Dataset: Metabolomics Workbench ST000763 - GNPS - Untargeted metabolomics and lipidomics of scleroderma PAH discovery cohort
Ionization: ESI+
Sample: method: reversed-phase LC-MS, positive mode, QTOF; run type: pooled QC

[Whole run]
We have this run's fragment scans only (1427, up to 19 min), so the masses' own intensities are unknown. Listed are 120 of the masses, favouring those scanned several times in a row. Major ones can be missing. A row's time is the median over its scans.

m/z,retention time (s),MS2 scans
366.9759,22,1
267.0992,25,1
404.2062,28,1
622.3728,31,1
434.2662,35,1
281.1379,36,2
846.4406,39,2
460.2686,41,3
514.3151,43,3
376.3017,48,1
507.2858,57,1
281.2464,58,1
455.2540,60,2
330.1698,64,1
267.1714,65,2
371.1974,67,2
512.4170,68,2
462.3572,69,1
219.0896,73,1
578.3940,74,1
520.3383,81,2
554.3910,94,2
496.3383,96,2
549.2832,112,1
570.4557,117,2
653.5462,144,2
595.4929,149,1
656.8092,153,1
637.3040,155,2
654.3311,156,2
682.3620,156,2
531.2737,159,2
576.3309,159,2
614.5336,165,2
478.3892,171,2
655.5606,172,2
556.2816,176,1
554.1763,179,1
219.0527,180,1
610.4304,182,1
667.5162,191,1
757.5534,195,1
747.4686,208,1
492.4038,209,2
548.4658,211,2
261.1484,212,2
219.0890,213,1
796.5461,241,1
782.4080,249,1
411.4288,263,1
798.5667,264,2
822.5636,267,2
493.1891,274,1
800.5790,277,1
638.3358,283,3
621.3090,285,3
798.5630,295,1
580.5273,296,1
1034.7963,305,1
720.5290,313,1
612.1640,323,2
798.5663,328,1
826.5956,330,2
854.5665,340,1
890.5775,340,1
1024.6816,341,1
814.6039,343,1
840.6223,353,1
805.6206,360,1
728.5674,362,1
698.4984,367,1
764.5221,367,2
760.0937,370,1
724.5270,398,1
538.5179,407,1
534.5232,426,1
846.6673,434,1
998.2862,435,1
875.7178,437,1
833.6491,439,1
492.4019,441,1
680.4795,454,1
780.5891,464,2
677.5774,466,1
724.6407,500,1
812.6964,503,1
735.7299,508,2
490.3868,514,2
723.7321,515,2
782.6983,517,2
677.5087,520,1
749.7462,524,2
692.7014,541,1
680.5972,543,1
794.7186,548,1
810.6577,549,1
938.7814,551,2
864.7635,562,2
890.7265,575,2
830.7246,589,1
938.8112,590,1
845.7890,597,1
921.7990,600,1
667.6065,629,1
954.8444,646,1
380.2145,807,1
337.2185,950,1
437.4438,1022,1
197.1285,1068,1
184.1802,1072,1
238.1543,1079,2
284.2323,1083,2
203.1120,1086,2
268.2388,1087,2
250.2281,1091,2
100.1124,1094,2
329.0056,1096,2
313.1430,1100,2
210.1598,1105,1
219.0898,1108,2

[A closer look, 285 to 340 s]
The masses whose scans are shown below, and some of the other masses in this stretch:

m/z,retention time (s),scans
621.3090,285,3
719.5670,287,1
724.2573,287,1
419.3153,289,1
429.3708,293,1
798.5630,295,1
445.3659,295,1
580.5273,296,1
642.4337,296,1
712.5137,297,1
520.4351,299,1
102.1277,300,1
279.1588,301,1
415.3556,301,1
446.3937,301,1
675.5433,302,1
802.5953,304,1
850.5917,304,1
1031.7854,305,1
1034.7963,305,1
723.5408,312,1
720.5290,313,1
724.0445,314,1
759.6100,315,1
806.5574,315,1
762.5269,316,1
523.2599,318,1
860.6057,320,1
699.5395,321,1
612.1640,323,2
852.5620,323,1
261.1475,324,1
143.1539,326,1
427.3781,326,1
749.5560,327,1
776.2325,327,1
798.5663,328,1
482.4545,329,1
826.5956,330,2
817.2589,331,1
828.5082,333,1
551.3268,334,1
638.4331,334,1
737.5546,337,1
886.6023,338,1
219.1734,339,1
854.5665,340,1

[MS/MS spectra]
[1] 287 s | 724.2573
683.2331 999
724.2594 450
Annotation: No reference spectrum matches. Candidate ion formulas, none certain: C35H43NNaO14+ 0.14.

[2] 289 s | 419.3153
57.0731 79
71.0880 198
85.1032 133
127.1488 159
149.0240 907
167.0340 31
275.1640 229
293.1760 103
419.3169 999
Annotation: [M+H]+ of C26H42O4; probably Diisononyl phthalate, CC(C)CCCCCCOC(=O)c1ccccc1C(=O)OCCCCCCC(C)C or a near isomer. Likely class: Benzene and substituted derivatives.
Annotated peaks:
m/z 127.1488 C9H19+
m/z 149.0240 C8H5O3+
m/z 275.1640 C17H23O3+
m/z 293.1760 C17H25O4+
m/z 419.3169 precursor

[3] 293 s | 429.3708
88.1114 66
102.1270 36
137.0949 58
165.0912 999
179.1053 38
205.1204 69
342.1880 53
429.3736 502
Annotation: Ion formula C29H49O2+; adduct and structure open. A better scan would help confirm this.
Annotated peaks:
m/z 165.0912 C10H13O2+
m/z 429.3736 precursor

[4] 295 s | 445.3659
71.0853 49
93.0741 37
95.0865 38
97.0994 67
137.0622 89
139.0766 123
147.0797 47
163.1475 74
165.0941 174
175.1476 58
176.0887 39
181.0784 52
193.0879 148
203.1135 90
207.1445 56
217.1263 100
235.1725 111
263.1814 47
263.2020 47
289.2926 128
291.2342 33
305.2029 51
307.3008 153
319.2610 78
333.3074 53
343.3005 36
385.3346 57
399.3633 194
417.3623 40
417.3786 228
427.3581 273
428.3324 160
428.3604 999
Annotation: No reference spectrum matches. Candidate ion formulas, none certain: C24H49N2O5+ 0.24. Losses from the precursor: H2O to 427.3581, CH2O2 to 399.3633. Small ions: 139.0766 C8H11O2+.

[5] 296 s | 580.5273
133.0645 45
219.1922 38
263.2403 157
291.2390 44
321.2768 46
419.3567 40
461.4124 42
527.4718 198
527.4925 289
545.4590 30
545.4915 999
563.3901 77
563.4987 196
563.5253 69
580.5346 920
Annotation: Best ion formula, uncertain: C36H70NO4+.
Annotated peaks:
m/z 133.0645 C9H9O+
m/z 545.4915 C36H65O3+ (loss of H2O + NH3)
m/z 580.5346 precursor

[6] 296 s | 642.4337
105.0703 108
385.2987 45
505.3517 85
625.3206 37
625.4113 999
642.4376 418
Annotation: Best ion formula, uncertain: C38H60NO7+.
Chance of each structure for C38H56O7 [M+NH4]+:
CCCCCCCCCCCCCCCC(=O)OCC(O)C1OC(c2ccc(C)cc2)OC2COC(c3ccc(C)cc3)OC21 (in silico), p=0.10
not listed, p=0.90
Annotated peaks:
m/z 105.0703 C8H9+
m/z 505.3517 C30H49O6+
m/z 625.4113 C38H57O7+ (loss of NH3)
m/z 642.4376 precursor

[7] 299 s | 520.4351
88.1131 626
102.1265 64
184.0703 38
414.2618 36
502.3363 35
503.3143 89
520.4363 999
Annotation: Best ion formula, uncertain: C30H59NNaO4+. This ion alone may not settle the call.
Annotated peaks:
m/z 88.1131 C5H14N+
m/z 520.4363 precursor

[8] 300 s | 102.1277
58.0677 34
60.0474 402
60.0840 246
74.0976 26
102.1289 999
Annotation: Best ion formula, uncertain: C6H16N+.

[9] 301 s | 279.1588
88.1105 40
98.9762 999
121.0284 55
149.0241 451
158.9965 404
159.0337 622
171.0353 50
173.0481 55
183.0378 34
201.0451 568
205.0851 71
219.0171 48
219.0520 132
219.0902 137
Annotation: Best ion formula, uncertain: C16H23O4+. May be an in-source fragment. Much of the strong signal is not assigned to this ion.

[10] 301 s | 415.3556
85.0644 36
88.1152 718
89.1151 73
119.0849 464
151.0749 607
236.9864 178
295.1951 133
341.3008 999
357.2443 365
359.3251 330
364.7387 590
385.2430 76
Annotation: Ion formula C28H47O2+; adduct and structure open. A better scan would help confirm this.

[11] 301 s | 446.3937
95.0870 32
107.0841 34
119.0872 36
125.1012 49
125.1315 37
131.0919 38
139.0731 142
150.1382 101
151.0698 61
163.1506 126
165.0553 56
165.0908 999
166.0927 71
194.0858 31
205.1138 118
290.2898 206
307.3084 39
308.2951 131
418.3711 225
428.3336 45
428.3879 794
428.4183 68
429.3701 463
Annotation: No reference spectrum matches. Candidate ion formulas, none certain: C24H52N3O4+ 0.30. Losses from the precursor: NH3 to 429.3701.

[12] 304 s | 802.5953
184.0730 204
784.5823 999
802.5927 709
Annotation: Best ion formula, uncertain: C44H85NO9P+. A better scan would help confirm this.
Annotated peaks:
m/z 184.0730 C5H15NO4P+
m/z 784.5823 C44H83NO8P+ (loss of H2O)
m/z 802.5927 precursor

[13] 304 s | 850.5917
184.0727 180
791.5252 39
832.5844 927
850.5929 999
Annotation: Likely the lipid PC 40:6;O (C48H84NO9P, [M+H]+).
Annotated peaks:
m/z 184.0727 C5H15NO4P+
m/z 791.5252 C45H76O9P+ (loss of C3H9N)
m/z 832.5844 C48H83NO8P+ (loss of H2O)
m/z 850.5929 precursor

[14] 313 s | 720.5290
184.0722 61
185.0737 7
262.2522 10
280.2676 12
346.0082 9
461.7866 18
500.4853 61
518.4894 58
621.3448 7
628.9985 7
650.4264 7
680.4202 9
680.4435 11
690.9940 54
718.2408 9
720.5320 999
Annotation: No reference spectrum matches. Candidate ion formulas, none certain: C42H75NO6P+ 0.12.

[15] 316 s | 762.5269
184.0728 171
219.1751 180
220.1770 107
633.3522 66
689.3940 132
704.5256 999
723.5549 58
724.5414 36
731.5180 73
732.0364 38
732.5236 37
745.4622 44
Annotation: Best ion formula, uncertain: C40H77NO10P+.
Annotated peaks:
m/z 184.0728 C5H15NO4P+
m/z 219.1751 C15H23O+
m/z 704.5256 C38H75NO8P+ (loss of C2H2O2)

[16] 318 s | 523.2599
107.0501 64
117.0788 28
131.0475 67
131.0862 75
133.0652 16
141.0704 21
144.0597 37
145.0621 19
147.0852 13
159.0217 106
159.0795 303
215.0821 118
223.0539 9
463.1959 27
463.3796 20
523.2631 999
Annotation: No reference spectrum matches. No confident formula. Small ions: 141.0704 C11H9+, 131.0862 C10H11+, 107.0501 C7H7O+.

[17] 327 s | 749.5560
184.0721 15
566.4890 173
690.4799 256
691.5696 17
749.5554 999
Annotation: Ion formula C41H79N2NaO6P+; adduct and structure open.

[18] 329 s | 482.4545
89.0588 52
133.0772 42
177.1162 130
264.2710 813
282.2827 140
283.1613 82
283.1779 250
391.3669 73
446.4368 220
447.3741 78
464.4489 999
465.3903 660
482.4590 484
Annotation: Best ion formula, uncertain: C30H60NO3+. A better scan would help confirm this.

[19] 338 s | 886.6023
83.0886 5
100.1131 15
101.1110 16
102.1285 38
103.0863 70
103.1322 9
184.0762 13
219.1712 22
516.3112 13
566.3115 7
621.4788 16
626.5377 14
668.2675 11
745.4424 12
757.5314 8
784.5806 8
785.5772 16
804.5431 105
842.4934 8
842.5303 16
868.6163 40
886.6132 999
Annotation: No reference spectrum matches. No confident formula. Small ions: 103.0863 C4H11N2O+, 102.1285 C6H16N+, 100.1131 C6H14N+.

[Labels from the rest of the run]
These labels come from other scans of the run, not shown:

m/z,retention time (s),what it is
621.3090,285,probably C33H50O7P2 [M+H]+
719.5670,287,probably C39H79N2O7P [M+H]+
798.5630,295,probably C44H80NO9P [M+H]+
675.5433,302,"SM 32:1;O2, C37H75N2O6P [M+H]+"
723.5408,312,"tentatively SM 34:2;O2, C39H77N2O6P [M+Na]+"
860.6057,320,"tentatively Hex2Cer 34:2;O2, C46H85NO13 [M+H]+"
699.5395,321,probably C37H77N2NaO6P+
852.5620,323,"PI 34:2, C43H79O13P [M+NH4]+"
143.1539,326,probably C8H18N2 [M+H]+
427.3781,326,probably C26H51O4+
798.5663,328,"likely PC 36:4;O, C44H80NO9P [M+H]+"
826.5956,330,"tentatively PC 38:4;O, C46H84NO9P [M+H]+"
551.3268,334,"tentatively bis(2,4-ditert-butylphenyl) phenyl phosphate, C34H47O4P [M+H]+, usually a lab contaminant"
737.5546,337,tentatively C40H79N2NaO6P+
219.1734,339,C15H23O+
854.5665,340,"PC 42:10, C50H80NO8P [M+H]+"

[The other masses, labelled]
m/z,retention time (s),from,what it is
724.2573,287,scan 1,no label
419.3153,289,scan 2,"likely Diisononyl phthalate or an isomer, C26H42O4 [M+H]+, usually a lab contaminant"
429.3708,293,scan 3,probably C29H49O2+
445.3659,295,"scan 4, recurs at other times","no label (perhaps background, or a peak's tail)"
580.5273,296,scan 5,tentatively C36H70NO4+
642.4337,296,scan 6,tentatively C38H60NO7+
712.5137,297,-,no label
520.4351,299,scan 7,tentatively C30H59NNaO4+
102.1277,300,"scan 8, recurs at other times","tentatively C6H16N+ (perhaps background, or a peak's tail)"
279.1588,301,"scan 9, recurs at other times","tentatively C16H23O4+ (the spectrum may be mixed) (perhaps background, or a peak's tail)"
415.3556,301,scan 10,probably C28H47O2+
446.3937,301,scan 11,no label
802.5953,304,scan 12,tentatively C44H85NO9P+
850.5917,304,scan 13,"likely PC 40:6;O, C48H84NO9P [M+H]+"
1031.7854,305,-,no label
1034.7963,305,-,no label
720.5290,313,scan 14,no label
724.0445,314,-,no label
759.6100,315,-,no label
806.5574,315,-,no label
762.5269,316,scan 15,tentatively C40H77NO10P+
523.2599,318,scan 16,no label
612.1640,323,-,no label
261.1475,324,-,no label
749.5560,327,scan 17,probably C41H79N2NaO6P+
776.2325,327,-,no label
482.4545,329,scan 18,tentatively C30H60NO3+
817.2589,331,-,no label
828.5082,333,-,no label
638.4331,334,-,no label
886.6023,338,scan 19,no label